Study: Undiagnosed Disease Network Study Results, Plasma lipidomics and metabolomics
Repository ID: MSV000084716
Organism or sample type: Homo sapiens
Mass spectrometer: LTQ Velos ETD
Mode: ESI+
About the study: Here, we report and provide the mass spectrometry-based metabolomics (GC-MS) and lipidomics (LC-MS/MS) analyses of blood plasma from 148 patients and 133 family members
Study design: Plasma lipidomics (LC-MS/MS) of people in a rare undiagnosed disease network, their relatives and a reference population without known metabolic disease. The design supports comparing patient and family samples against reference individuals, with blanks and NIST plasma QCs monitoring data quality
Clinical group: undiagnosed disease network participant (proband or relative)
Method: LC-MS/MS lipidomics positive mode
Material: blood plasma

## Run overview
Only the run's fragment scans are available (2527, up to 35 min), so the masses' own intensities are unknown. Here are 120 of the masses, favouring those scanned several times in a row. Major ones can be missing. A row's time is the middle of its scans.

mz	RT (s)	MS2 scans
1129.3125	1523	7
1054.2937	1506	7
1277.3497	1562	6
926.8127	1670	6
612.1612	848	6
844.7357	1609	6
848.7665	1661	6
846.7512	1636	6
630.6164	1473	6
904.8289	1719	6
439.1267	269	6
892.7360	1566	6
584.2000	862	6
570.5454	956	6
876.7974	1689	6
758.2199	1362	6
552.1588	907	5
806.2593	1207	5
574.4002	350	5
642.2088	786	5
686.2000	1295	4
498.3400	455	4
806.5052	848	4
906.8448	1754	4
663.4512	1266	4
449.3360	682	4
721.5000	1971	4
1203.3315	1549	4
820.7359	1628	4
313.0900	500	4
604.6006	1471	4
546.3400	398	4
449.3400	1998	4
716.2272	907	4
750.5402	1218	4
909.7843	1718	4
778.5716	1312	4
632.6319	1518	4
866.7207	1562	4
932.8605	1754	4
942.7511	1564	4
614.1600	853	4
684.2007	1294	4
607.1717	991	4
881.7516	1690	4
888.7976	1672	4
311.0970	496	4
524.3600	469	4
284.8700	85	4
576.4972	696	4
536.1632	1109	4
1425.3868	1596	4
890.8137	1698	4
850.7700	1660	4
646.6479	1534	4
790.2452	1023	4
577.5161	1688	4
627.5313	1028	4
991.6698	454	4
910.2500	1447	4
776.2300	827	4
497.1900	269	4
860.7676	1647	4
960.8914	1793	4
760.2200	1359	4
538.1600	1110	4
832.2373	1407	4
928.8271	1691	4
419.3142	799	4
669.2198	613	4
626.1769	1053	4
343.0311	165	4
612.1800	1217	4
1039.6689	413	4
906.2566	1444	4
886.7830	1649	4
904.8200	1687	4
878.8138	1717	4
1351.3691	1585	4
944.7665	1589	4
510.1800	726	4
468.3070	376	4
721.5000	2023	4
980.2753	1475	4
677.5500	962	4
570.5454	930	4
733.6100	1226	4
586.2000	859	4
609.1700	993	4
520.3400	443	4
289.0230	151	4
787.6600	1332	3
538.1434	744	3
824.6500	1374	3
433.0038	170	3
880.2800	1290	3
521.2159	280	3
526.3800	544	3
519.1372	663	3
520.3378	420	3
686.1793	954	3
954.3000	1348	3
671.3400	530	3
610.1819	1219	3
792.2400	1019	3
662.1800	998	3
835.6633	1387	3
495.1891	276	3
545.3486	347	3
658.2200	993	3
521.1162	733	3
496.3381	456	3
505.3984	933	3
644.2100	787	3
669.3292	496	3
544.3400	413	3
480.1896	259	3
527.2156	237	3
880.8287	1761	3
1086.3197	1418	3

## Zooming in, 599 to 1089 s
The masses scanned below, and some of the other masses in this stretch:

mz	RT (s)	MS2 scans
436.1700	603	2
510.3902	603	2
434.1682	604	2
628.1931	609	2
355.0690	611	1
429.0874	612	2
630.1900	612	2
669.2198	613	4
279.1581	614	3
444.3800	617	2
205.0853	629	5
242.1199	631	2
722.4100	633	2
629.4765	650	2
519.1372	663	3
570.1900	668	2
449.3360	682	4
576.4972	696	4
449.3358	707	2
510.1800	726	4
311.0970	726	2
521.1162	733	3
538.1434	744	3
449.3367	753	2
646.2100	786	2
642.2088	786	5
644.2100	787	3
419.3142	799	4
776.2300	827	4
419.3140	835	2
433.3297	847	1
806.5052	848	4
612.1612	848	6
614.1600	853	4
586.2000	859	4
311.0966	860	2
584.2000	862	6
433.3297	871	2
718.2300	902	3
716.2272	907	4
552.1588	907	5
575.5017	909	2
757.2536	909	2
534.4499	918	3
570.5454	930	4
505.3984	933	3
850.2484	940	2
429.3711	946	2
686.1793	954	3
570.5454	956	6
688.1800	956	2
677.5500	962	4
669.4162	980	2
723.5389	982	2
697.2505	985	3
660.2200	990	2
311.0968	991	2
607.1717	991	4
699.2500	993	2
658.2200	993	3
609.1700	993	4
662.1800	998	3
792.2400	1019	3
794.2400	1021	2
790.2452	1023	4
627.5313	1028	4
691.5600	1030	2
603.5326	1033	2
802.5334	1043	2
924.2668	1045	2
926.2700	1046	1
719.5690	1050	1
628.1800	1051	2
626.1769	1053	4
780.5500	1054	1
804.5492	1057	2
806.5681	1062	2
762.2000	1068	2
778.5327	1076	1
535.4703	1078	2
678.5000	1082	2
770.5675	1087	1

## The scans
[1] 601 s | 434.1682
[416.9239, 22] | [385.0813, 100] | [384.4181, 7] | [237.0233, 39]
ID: Best ion formula, uncertain: C22H26F2N3O2S+. This scan alone may not settle the call. Some main peaks are unassigned, so the spectrum may be mixed.

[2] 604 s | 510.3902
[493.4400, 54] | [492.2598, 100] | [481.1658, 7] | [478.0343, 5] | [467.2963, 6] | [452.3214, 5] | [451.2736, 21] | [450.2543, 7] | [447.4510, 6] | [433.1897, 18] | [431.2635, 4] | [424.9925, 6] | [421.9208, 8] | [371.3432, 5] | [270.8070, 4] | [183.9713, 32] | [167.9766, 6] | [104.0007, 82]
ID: Best ion formula, uncertain: C26H57NO6P+. This scan alone may not settle the call. Some main peaks are unassigned, so the spectrum may be mixed.

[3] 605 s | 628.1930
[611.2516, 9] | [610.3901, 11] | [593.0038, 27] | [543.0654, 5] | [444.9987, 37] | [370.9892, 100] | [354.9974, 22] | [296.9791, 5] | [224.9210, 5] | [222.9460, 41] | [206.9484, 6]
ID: Likely siloxane background ion. This scan alone may not settle the call.

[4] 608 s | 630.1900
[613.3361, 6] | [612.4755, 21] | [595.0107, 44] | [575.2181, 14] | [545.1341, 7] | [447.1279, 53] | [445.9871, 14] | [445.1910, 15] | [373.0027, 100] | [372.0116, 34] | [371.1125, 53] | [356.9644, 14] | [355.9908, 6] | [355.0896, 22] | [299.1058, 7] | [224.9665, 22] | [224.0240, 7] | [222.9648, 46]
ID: Best ion formula, uncertain: C29H37BrN5O6+. This scan alone may not settle the call.
Peak formulas, by exact mass:
447.1279: C22H28BrN2O3+
373.0027: C13H14BrN2O6+
371.1125: C20H24BrN2+
355.9908: C17H11BrNO3+
355.0896: C17H24BrO3+

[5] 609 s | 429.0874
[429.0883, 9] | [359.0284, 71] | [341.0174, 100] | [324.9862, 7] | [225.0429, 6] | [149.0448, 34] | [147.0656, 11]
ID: Likely siloxane background ion.

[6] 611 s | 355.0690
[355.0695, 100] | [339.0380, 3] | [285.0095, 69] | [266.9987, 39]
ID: Likely siloxane background ion.

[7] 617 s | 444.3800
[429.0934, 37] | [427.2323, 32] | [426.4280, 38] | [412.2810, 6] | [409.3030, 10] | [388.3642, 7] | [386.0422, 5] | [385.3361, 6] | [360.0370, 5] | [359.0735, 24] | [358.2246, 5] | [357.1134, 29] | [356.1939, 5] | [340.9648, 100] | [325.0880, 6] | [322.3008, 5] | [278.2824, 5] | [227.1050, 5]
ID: Likely siloxane background ion. This scan alone may not settle the call.

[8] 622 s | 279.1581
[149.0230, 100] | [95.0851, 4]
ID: [M+H]+ of C16H22O4; a weak lead is Dibutyl phthalate, CCCCOC(=O)c1ccccc1C(=O)OCCCC or something close to it.
Peak formulas, by exact mass:
149.0230: C8H5O3+
95.0851: C7H11+

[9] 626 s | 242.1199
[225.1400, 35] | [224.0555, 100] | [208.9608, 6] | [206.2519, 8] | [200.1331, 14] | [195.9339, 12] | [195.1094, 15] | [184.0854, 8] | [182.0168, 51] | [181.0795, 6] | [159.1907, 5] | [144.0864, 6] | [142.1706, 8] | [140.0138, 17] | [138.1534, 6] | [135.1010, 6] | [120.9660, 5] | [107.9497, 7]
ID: Best ion formula, uncertain: C12H20NO2S+. This scan alone may not settle the call. Some main peaks are unassigned, so the spectrum may be mixed.

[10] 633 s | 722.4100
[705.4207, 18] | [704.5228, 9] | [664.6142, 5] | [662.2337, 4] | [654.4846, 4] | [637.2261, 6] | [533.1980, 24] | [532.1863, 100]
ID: Best ion formula, uncertain: C42H57N3NaO6+. This scan alone may not settle the call. Some main peaks are unassigned, so the spectrum may be mixed.

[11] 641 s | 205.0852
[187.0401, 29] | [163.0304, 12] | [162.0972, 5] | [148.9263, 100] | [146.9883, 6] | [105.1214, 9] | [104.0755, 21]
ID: Best ion formula, uncertain: C12H13O3+. This scan alone may not settle the call. Some main peaks are unassigned, so the spectrum may be mixed.

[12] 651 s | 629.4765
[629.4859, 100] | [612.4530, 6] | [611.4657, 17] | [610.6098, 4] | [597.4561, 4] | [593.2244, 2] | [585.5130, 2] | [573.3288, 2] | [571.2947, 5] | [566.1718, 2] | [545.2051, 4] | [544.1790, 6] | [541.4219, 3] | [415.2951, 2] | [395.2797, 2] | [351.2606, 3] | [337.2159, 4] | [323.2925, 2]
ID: Losses from the precursor: NH3 to 612.4530, H2O to 611.4657.

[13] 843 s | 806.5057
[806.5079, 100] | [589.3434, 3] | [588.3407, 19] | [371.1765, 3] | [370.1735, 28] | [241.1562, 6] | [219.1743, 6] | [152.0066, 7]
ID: [M+Na]+ of C48H69N3O6; a weak lead is CC(C)Cc1cc(Cn2c(=O)n(Cc3cc(CC(C)C)c(O)c(C(C)(C)C)c3)c(=O)n(Cc3cc(CC(C)C)c(O)c(C(C)(C)C)c3)c2=O)cc(C(C)(C)C)c1O or something close to it. Class: Benzene and substituted derivatives.
Peak formulas, by exact mass:
806.5079: C48H69N3NaO6+ precursor
370.1735: C18H25N3NaO4+
241.1562: C15H22NaO+
219.1743: C15H23O+
152.0066: C3H3N3NaO3+

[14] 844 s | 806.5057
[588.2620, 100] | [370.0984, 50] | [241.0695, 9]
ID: Best ion formula, uncertain: C48H69N3NaO6+. This scan alone may not settle the call.

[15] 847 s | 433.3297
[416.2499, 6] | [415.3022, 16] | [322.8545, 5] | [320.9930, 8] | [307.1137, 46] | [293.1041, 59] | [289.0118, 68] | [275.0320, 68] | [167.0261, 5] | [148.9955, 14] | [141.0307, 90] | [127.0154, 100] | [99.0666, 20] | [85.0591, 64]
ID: Best ion formula, uncertain: C27H45O4+. This scan alone may not settle the call. Some main peaks are unassigned, so the spectrum may be mixed.

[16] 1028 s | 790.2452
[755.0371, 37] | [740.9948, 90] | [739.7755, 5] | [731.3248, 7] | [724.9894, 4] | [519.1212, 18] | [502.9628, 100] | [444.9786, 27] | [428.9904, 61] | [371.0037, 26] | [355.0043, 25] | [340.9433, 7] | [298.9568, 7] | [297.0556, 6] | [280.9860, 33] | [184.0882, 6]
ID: Likely siloxane background ion. This scan alone may not settle the call.

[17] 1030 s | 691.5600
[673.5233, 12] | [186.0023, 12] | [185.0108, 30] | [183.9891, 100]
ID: Likely inorganic or metal-containing ion. This scan alone may not settle the call.

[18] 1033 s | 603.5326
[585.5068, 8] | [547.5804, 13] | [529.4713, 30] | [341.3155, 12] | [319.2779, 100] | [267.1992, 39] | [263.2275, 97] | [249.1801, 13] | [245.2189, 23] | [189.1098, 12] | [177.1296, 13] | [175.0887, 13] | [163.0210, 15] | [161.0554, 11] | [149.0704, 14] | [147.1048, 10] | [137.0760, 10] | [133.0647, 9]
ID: Best ion formula, uncertain: C39H71O4+. Some main peaks are unassigned, so the spectrum may be mixed.

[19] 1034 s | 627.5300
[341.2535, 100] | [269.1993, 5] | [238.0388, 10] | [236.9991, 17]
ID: Best ion formula, uncertain: C41H71O4+. This scan alone may not settle the call. Some main peaks are unassigned, so the spectrum may be mixed.

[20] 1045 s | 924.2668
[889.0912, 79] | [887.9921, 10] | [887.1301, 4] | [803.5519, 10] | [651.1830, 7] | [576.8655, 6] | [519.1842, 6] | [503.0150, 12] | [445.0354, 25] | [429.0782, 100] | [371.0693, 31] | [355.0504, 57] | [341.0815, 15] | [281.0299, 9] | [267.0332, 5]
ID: Likely siloxane background ion. This scan alone may not settle the call.

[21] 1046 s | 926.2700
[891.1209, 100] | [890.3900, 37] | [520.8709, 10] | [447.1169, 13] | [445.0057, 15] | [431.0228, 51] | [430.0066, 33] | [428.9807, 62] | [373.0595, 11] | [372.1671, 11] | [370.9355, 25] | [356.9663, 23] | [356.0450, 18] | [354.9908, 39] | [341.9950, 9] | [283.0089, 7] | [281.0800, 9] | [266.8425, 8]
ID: Likely siloxane background ion. This scan alone may not settle the call.

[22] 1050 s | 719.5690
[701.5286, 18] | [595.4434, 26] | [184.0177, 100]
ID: Best ion formula, uncertain: C39H80N2O7P+. This scan alone may not settle the call.

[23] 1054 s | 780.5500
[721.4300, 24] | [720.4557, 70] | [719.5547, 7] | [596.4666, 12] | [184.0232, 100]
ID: Probably PC 36:5, C44H78NO8P, as [M+H]+.
Peak formulas, by exact mass:
184.0232: C7H6NO5+

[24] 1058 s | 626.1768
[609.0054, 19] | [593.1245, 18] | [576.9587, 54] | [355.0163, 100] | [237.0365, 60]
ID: Likely siloxane background ion. This scan alone may not settle the call.

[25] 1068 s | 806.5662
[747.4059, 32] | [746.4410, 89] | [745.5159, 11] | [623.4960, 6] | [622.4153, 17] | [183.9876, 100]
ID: Best ion formula, uncertain: C46H81NO8P+. Some main peaks are unassigned, so the spectrum may be mixed.

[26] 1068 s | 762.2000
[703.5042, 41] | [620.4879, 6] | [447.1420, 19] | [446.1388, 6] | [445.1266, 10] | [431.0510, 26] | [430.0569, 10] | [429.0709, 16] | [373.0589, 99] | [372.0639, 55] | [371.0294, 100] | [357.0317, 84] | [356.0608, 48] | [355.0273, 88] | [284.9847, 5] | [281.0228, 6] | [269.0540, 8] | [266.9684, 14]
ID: Likely siloxane background ion. This scan alone may not settle the call.

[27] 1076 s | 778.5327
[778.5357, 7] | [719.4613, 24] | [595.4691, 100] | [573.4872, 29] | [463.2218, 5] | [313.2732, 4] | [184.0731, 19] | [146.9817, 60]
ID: Best ion formula, uncertain: C42H78NNaO8P+.
Peak formulas, by exact mass:
778.5357: C42H78NNaO8P+ precursor
719.4613: C39H69NaO8P+
573.4872: C37H65O4+
463.2218: C23H37NaO6P+
313.2732: C19H37O3+
146.9817: C2H5NaO4P+

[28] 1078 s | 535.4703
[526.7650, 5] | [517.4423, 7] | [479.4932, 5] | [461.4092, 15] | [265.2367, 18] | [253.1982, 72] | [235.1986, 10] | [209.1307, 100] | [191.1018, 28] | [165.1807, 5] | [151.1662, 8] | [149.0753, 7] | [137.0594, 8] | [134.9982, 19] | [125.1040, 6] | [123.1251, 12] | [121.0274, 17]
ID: Composition C34H63O4+; not identified further. This scan alone may not settle the call.

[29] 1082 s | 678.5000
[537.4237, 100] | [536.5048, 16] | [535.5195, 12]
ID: Likely inorganic or metal-containing ion. This scan alone may not settle the call.

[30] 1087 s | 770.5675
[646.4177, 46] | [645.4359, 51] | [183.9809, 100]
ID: Best ion formula, uncertain: C43H81NO8P+. This scan alone may not settle the call.

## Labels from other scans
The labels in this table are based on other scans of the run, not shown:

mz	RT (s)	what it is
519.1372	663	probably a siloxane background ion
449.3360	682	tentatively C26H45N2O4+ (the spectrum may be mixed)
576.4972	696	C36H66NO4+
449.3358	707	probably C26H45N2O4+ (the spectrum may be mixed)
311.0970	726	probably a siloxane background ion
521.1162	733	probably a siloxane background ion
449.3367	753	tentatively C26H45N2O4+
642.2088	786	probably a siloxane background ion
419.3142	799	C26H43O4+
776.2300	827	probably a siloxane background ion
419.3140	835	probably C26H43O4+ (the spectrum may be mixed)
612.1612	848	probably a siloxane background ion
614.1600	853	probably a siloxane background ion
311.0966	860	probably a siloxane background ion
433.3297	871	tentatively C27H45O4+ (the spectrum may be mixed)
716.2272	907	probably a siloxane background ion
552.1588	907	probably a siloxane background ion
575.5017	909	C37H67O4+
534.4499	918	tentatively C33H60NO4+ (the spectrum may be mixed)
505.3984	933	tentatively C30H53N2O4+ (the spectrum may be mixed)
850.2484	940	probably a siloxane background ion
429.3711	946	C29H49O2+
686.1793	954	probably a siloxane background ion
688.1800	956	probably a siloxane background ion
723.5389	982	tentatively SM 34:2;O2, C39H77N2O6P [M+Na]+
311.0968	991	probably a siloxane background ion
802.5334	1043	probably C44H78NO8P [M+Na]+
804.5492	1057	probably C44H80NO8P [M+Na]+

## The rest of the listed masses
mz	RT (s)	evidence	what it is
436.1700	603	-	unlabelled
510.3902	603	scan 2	tentatively C26H57NO6P+ (the spectrum may be mixed)
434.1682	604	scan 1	tentatively C22H26F2N3O2S+ (the spectrum may be mixed)
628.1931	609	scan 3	probably a siloxane background ion
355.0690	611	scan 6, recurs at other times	probably a siloxane background ion (perhaps background, or a peak's tail)
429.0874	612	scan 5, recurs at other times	probably a siloxane background ion (perhaps background, or a peak's tail)
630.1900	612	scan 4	tentatively C29H37BrN5O6+
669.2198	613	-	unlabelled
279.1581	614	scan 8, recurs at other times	tentatively Dibutyl phthalate or an isomer, C16H22O4 [M+H]+, usually a lab contaminant (perhaps background, or a peak's tail)
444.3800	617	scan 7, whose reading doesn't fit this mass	unlabelled
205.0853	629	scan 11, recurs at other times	tentatively C12H13O3+ (the spectrum may be mixed) (perhaps background, or a peak's tail)
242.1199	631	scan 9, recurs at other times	tentatively C12H20NO2S+ (the spectrum may be mixed) (perhaps background, or a peak's tail)
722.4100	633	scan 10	tentatively C42H57N3NaO6+ (the spectrum may be mixed)
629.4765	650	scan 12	unlabelled
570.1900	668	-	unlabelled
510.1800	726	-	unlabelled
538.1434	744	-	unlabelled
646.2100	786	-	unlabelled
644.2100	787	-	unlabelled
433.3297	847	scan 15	tentatively C27H45O4+ (the spectrum may be mixed)
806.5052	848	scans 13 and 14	tentatively CC(C)Cc1cc(Cn2c(=O)n(Cc3cc(CC(C)C)c(O)c(C(C)(C)C)c3)c(=O)n(Cc3cc(CC(C)C)c(O)c(C(C)(C)C)c3)c2=O)cc(C(C)(C)C)c1O or an isomer, C48H69N3O6 [M+Na]+, usually a lab contaminant
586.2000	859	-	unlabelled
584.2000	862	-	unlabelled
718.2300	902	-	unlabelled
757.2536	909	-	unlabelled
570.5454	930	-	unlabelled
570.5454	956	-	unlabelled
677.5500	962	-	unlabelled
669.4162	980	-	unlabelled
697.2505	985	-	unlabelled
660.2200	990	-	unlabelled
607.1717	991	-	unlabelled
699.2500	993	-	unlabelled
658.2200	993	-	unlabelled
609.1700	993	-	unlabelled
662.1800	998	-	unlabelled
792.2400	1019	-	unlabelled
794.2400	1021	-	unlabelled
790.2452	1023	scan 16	probably a siloxane background ion
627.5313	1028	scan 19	tentatively C41H71O4+ (the spectrum may be mixed)
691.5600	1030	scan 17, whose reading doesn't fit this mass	unlabelled
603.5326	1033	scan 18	tentatively C39H71O4+ (the spectrum may be mixed)
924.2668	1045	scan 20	probably a siloxane background ion
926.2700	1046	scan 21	probably a siloxane background ion
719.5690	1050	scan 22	tentatively C39H80N2O7P+
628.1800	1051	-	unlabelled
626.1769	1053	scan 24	probably a siloxane background ion
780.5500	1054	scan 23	likely PC 36:5, C44H78NO8P [M+H]+
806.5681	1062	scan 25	tentatively C46H81NO8P+ (the spectrum may be mixed)
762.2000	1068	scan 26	probably a siloxane background ion
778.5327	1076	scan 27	tentatively C42H78NNaO8P+
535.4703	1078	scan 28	probably C34H63O4+
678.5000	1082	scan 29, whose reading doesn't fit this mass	unlabelled
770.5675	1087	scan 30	tentatively C43H81NO8P+